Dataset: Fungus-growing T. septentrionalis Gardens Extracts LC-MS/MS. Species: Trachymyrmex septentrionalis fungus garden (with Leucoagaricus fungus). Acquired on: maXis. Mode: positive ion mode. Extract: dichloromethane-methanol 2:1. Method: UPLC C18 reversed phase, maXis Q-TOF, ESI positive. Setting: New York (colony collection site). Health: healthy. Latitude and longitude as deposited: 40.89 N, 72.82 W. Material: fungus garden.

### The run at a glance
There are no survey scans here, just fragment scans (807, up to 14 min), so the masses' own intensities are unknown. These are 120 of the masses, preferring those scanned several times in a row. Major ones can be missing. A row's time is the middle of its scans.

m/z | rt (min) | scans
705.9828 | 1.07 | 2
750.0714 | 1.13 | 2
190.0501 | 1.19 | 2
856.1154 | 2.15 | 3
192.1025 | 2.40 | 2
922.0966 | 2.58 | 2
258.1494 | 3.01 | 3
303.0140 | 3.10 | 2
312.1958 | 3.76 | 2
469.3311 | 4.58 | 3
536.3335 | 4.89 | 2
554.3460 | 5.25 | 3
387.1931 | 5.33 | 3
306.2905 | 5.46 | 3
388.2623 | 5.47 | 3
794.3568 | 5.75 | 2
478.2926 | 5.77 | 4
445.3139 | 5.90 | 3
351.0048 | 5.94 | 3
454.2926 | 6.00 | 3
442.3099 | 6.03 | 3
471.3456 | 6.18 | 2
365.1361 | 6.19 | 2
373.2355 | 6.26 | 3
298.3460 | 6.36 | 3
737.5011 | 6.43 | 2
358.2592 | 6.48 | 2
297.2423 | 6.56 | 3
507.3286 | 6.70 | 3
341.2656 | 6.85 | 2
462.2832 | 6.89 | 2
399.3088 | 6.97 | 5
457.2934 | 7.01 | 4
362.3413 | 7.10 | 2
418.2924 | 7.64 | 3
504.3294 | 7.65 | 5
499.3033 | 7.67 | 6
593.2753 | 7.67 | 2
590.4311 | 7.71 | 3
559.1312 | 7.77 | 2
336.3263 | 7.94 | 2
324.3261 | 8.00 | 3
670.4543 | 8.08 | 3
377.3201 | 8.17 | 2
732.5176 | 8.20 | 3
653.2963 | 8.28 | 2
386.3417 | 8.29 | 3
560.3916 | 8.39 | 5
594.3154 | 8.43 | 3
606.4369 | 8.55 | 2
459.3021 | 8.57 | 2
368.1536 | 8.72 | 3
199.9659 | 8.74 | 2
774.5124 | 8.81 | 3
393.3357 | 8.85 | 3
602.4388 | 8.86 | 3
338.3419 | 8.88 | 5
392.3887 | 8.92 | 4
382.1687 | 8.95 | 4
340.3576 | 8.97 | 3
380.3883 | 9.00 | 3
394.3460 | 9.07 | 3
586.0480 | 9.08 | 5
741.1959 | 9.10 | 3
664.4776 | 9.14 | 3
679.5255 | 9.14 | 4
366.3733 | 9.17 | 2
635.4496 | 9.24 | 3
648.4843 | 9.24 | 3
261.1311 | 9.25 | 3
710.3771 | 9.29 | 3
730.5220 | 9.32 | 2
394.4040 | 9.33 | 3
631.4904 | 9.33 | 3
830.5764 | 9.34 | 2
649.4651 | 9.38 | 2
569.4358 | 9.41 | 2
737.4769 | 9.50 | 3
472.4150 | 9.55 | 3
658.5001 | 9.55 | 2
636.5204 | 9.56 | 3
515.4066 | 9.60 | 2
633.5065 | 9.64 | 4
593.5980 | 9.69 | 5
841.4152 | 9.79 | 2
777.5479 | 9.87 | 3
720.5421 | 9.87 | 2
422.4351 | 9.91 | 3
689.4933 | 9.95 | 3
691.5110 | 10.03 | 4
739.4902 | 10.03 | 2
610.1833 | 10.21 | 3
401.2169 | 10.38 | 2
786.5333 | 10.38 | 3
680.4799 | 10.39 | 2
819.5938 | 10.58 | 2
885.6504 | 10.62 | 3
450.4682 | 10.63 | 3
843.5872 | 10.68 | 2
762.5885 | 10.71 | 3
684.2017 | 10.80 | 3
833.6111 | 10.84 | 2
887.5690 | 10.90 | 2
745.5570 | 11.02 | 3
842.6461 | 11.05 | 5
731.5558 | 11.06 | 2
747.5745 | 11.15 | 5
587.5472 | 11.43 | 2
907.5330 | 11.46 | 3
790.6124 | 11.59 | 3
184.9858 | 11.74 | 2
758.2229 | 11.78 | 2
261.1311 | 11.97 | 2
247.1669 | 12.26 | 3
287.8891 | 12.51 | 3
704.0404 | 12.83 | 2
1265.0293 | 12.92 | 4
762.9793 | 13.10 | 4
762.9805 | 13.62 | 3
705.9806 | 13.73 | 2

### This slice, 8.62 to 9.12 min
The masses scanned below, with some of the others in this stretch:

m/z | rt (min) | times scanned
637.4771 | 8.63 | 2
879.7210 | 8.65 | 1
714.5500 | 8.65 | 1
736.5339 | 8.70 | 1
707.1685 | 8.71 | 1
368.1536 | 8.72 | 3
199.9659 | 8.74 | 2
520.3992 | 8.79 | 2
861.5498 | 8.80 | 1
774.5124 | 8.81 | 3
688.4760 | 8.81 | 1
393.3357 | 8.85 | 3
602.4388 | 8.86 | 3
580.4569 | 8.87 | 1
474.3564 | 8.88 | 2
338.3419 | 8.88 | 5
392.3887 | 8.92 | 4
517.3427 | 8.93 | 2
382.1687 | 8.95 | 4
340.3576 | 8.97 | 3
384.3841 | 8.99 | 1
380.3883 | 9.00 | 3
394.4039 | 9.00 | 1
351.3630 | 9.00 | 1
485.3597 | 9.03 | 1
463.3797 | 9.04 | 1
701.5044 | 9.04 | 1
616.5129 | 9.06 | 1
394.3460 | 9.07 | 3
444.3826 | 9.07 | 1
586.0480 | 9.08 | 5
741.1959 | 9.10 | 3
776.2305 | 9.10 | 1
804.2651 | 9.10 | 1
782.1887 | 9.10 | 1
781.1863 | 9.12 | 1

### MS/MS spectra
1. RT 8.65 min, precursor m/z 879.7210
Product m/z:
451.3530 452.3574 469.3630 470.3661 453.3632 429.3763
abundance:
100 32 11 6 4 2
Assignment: Tentative composition C58H96NaO4+.
Peak formulas, by exact mass:
  m/z 469.3630 C29H50NaO3+
  m/z 451.3530 C29H48NaO2+

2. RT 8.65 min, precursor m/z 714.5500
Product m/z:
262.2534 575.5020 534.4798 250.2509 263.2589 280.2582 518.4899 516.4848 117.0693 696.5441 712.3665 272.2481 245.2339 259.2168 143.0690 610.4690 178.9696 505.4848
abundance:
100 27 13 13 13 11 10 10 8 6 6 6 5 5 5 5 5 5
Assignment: A weak lead: HexCer 34:2;O3, C40H75NO9, [M+H]+.
Peak formulas, by exact mass:
  m/z 696.5441 C40H74NO8+
  m/z 610.4690 C35H64NO7+
  m/z 575.5020 C37H67O4+
  m/z 534.4798 C38H62O+•
  m/z 518.4899 C34H64NO2+
  m/z 262.2534 C18H32N+
  m/z 117.0693 C9H9+

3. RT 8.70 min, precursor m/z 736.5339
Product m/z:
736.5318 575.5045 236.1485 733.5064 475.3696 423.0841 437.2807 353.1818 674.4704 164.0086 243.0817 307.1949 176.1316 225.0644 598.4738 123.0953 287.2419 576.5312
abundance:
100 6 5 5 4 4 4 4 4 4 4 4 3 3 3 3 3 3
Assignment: Comes out with scan 2, and the two masses fit one molecule, C40H75NO9, as [M+H]+ there and [M+Na]+ here. A weak lead: HexCer 34:2;O3, C40H75NO9, [M+Na]+. Another ion of the same compound would help confirm this.
Peak formulas, by exact mass:
  m/z 736.5318 precursor
  m/z 353.1818 C15H29O9+
  m/z 307.1949 C21H25NO+•
  m/z 243.0817 C18H11O+
  m/z 236.1485 C10H22NO5+
  m/z 225.0644 C10H11NO5+•
  m/z 164.0086 C6H5NaO4+•

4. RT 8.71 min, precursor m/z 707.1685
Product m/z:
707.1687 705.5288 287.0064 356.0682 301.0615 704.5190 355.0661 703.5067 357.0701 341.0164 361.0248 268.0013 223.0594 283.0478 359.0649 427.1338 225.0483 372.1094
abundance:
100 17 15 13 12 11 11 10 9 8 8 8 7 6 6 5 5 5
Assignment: Unassigned.

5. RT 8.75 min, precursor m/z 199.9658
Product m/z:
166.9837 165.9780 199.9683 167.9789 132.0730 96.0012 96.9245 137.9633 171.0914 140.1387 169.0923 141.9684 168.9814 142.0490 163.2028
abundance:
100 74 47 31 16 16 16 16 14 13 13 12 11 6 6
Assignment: Composition C7H6NS3+; not identified further. This scan alone may not settle the call. Some main peaks are unassigned, so the spectrum may be mixed.

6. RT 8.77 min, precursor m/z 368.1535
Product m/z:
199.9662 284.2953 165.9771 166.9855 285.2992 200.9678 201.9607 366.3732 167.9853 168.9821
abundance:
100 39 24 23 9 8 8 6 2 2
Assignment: Tentative composition C19H30NS3+. Some main peaks are unassigned, so the spectrum may be mixed.

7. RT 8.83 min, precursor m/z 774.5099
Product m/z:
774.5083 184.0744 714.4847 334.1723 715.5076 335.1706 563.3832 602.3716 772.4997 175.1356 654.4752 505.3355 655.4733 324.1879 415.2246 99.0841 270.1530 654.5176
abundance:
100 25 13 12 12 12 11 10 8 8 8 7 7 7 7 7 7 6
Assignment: phosphatidylcholine; PC 36:8; C44H72NO8P; [M+H]+.
Peak formulas, by exact mass:
  m/z 774.5083 precursor
  m/z 715.5076 C43H72O6P+
  m/z 714.4847 C42H69NO6P+
  m/z 563.3832 C33H56O5P+
  m/z 505.3355 C33H45O4+
  m/z 175.1356 C12H17N+•

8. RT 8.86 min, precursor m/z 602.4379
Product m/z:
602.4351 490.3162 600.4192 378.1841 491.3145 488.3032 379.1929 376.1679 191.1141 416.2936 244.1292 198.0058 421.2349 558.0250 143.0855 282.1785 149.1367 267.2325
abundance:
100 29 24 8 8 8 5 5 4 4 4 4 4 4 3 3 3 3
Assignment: Tentative composition C34H61NNaO6+.

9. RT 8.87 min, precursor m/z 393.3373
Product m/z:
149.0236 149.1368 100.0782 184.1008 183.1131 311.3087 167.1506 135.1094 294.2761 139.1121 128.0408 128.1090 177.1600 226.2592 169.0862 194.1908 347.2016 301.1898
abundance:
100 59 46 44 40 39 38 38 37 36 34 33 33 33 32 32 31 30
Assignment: Tentative composition C25H45O3+. This scan alone may not settle the call.

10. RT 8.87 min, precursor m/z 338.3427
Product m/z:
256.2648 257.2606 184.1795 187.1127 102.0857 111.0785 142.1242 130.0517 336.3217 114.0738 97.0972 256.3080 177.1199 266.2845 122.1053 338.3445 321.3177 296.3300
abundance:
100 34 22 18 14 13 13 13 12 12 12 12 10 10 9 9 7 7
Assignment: Composition C22H44NO+; not identified further. This scan alone may not settle the call. Some main peaks are unassigned, so the spectrum may be mixed.

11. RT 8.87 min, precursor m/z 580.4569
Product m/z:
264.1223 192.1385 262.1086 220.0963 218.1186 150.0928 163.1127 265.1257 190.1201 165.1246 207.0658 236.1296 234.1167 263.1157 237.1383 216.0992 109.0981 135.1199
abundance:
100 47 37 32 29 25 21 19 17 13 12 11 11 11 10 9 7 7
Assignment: Tentative composition C34H62NO6+. Another ion of the same compound would help confirm this.
Peak formulas, by exact mass:
  m/z 264.1223 C14H18NO4+
  m/z 263.1157 C14H17NO4+•
  m/z 262.1086 C14H16NO4+
  m/z 236.1296 C13H18NO3+
  m/z 220.0963 C12H14NO3+
  m/z 218.1186 C13H16NO2+
  m/z 207.0658 C11H11O4+
  m/z 192.1385 C12H18NO+
  m/z 163.1127 C11H15O+

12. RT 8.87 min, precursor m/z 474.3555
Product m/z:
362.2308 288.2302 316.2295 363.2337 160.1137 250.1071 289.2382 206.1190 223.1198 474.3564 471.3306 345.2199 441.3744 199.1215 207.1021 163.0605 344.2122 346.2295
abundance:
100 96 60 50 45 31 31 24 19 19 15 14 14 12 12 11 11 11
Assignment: Tentative composition C29H48NO4+.
Peak formulas, by exact mass:
  m/z 474.3564 precursor
  m/z 362.2308 C21H32NO4+
  m/z 316.2295 C20H30NO2+
  m/z 289.2382 C16H33O4+
  m/z 250.1071 C13H16NO4+
  m/z 223.1198 C12H17NO3+•
  m/z 207.1021 C12H15O3+
  m/z 206.1190 C12H16NO2+

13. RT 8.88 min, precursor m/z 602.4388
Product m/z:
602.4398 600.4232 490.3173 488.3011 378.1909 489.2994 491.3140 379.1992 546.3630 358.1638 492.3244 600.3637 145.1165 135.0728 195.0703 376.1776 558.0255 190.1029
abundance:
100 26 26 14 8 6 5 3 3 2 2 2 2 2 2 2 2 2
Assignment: Tentative composition C34H61NNaO6+. This scan alone may not settle the call.
Peak formulas, by exact mass:
  m/z 602.4398 precursor
  m/z 490.3173 C26H45NNaO6+
  m/z 488.3011 C26H43NNaO6+
  m/z 379.1992 C18H30NNaO6+•
  m/z 378.1909 C18H29NNaO6+

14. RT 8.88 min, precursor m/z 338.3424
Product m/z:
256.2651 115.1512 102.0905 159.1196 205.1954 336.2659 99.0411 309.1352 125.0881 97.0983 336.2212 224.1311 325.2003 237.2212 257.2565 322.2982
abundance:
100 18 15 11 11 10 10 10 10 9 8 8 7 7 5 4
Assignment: Likely N-cyclohexylhexadecanamide, CCCCCCCCCCCCCCCC(=O)NC1CCCCC1 or a close isomer (C22H43NO, [M+H]+). This scan alone may not settle the call.
Peak formulas, by exact mass:
  m/z 256.2651 C16H34NO+
  m/z 237.2212 C16H29O+
  m/z 102.0905 C5H12NO+

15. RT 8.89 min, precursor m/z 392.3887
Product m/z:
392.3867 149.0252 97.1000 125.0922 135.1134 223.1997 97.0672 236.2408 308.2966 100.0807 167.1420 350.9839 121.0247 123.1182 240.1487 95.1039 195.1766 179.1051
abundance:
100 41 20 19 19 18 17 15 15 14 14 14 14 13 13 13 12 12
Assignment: Tentative composition C26H50NO+. This scan alone may not settle the call.

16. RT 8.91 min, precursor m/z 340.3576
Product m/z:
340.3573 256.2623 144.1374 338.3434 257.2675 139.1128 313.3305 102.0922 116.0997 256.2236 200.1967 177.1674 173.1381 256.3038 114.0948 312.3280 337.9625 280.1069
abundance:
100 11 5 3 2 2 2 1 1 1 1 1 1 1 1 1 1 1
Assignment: C22H46NO+; most likely C22H45NO as [M+H]+. No structure assigned.
Candidates for C22H45NO [M+H]+, with the chance of each:
  N-hexylhexadecanamide, CCCCCCCCCCCCCCCC(=O)NCCCCCC: 38%
  N-tetradecyloctanamide, CCCCCCCCCCCCCCNC(=O)CCCCCCC: 6%
  not listed: 56%
Peak formulas, by exact mass:
  m/z 340.3573 precursor
  m/z 312.3280 C20H42NO+
  m/z 256.2623 C16H34NO+
  m/z 144.1374 C8H18NO+
  m/z 139.1128 C9H15O+
  m/z 102.0922 C5H12NO+

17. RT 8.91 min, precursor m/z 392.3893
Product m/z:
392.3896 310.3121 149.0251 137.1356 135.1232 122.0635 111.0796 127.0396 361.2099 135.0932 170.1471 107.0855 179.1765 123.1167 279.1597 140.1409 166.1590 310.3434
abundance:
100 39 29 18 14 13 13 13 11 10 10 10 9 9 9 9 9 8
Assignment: Tentative composition C26H50NO+. This scan alone may not settle the call.

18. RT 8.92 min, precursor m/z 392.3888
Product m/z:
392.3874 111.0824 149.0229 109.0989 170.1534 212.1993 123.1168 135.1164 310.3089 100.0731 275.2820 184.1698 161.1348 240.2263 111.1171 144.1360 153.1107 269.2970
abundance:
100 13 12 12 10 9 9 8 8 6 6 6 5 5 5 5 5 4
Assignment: Tentative composition C26H50NO+. This scan alone may not settle the call.

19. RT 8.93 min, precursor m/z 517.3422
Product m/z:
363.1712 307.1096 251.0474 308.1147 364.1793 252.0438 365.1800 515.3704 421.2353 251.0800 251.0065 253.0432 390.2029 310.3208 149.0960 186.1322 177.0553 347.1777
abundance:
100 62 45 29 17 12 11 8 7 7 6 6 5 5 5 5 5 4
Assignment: C31H50O4P+; most likely C31H49O4P as [M+H]+. No structure assigned.
Candidates for C31H49O4P [M+H]+, with the chance of each:
  CC(C)OP(=O)(Oc1ccc(C(C)(C)C)cc1C(C)(C)C)Oc1ccc(C(C)(C)C)cc1C(C)(C)C (in silico): 14%
  CCCOP(=O)(Oc1ccc(C(C)(C)C)cc1C(C)(C)C)Oc1ccc(C(C)(C)C)cc1C(C)(C)C (in silico): 6%
  not listed: 80%
Peak formulas, by exact mass:
  m/z 364.1793 C20H29O4P+•
  m/z 363.1712 C20H28O4P+
  m/z 347.1777 C20H28O3P+
  m/z 307.1096 C16H20O4P+
  m/z 149.0960 C10H13O+

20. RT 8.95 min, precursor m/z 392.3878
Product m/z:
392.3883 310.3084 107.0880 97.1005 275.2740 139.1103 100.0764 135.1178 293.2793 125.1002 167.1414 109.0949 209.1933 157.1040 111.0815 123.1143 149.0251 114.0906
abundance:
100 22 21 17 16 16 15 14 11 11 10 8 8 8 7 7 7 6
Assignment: Tentative composition C26H50NO+. This scan alone may not settle the call.

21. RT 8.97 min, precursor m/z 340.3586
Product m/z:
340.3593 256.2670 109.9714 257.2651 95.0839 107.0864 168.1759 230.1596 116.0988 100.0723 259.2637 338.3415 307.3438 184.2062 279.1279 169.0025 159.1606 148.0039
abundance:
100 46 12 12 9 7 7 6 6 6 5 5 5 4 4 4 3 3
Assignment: Composition C22H46NO+; not identified further. This scan alone may not settle the call.

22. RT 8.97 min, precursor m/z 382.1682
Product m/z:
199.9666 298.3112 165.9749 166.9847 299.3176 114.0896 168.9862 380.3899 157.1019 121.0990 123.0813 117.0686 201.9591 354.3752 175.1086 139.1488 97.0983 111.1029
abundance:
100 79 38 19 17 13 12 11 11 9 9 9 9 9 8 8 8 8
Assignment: By mass alone: 157.1019 C12H13+, 139.1488 C10H19+, 123.0813 C8H11O+.

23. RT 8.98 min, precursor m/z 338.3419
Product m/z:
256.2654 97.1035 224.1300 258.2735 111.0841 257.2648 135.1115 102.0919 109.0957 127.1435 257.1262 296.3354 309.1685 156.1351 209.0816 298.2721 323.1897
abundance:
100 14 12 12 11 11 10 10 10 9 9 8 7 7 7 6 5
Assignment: C22H44NO+; most likely C22H43NO as [M+H]+. No structure assigned.
Peak formulas, by exact mass:
  m/z 256.2654 C16H34NO+
  m/z 102.0919 C5H12NO+

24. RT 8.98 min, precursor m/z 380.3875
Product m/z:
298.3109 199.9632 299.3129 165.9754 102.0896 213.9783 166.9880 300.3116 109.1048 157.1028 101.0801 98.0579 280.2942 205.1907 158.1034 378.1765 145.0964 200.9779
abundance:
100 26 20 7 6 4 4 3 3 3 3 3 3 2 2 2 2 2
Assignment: C25H50NO+; most likely C25H49NO as [M+H]+. No structure assigned.
Candidates for C25H49NO [M+H]+, with the chance of each:
  CCCCCCCCCCCCCCCCCCC(=O)NC1CCCCC1 (in silico): 13%
  CCCCCCCCCCCCCCCCCC(=O)N(C)C1CCCCC1 (in silico): 6%
  not listed: 81%
Peak formulas, by exact mass:
  m/z 298.3109 C19H40NO+

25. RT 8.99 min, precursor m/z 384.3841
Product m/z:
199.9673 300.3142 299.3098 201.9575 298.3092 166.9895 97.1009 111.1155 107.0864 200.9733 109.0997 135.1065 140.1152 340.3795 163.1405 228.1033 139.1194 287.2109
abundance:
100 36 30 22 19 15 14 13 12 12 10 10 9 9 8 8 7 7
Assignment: Tentative composition C24H50NO2+. Some main peaks are unassigned, so the spectrum may be mixed.

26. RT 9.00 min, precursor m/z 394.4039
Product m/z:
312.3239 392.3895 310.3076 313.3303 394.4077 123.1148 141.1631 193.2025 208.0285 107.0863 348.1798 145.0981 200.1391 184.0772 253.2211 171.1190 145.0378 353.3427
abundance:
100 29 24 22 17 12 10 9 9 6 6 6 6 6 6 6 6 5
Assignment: Tentative composition C26H52NO+.
Peak formulas, by exact mass:
  m/z 394.4077 precursor
  m/z 312.3239 C20H42NO+
  m/z 141.1631 C10H21+
  m/z 107.0863 C8H11+

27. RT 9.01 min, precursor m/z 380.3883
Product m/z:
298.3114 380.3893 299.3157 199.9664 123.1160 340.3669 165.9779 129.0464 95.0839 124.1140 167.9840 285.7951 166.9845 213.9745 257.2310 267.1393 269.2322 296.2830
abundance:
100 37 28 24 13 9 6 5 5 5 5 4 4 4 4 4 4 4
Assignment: C25H50NO+; most likely C25H49NO as [M+H]+. No structure assigned.
Candidates for C25H49NO [M+H]+, with the chance of each:
  CCCCCCCCCCCCCCCCCCC(=O)NC1CCCCC1 (in silico): 13%
  CCCCCCCCCCCCCCCCCC(=O)N(C)C1CCCCC1 (in silico): 6%
  not listed: 81%
Peak formulas, by exact mass:
  m/z 380.3893 precursor
  m/z 298.3114 C19H40NO+
  m/z 123.1160 C9H15+

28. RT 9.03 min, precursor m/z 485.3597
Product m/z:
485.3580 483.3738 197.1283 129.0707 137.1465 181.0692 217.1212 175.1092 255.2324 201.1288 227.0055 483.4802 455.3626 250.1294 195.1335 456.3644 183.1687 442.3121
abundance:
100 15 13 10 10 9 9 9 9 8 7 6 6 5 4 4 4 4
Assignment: Composition C29H50NaO4+; not identified further. Another ion of the same compound would help confirm this.

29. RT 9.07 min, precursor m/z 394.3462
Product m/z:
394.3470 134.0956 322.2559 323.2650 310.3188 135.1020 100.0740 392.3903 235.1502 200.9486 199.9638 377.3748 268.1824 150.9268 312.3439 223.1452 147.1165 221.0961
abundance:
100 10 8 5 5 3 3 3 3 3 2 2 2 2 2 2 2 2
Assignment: Tentatively DODPA, CC(C)(C)CC(C)(C)c1ccc(Nc2ccc(C(C)(C)CC(C)(C)C)cc2)cc1 (C28H43N, [M+H]+).

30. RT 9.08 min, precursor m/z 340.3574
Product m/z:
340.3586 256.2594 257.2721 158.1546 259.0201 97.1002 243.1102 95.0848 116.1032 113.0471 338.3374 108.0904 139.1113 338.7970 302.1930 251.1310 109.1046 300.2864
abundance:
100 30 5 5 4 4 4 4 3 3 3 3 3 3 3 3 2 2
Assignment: C22H46NO+; most likely C22H45NO as [M+H]+. No structure assigned.

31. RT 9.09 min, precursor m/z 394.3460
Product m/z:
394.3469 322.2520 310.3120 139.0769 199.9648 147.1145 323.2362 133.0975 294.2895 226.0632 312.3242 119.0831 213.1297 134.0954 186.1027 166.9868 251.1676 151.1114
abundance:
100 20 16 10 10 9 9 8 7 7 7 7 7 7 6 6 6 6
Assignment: [M+H]+ of C28H43N, probably DODPA, CC(C)(C)CC(C)(C)c1ccc(Nc2ccc(C(C)(C)CC(C)(C)C)cc2)cc1.

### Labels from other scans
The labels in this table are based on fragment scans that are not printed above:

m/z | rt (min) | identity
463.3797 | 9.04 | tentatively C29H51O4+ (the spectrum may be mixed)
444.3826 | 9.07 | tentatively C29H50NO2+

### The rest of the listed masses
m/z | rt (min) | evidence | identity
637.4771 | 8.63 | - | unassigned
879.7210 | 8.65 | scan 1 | tentatively C58H96NaO4+
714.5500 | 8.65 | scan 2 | tentatively HexCer 34:2;O3, C40H75NO9 [M+H]+
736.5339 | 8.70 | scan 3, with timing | probably [M+Na]+ of the molecule that gives 714.5500 (tentatively HexCer 34:2;O3)
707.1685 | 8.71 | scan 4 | unassigned
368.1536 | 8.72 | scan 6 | tentatively C19H30NS3+ (the spectrum may be mixed)
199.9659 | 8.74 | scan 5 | probably C7H6NS3+ (the spectrum may be mixed)
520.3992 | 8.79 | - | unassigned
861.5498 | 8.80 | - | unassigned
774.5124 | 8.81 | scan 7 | PC 36:8, C44H72NO8P [M+H]+
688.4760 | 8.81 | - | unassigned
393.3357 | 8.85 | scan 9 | tentatively C25H45O3+
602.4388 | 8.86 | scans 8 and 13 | tentatively C34H61NNaO6+
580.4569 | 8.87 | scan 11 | tentatively C34H62NO6+
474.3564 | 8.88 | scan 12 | tentatively C29H48NO4+
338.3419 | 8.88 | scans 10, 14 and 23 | likely N-cyclohexylhexadecanamide or an isomer, C22H43NO [M+H]+, usually a lab contaminant
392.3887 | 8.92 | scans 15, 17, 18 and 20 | tentatively C26H50NO+
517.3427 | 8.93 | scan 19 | probably C31H49O4P [M+H]+
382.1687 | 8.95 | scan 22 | unassigned
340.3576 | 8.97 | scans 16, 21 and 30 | probably C22H45NO [M+H]+
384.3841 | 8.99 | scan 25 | tentatively C24H50NO2+ (the spectrum may be mixed)
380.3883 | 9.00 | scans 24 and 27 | probably C25H49NO [M+H]+
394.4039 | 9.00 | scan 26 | tentatively C26H52NO+
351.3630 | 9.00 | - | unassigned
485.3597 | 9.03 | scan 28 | probably C29H50NaO4+
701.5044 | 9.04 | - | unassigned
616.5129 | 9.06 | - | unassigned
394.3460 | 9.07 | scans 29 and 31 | likely DODPA, C28H43N [M+H]+, usually a lab contaminant
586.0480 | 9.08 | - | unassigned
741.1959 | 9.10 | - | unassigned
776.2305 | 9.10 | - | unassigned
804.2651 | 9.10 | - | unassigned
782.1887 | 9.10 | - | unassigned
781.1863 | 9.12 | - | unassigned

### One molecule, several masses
- At 8.65 min, 2 masses probably come from one molecule, tentatively HexCer 34:2;O3 (C40H75NO9): 714.5500 [M+H]+ and 736.5339 [M+Na]+.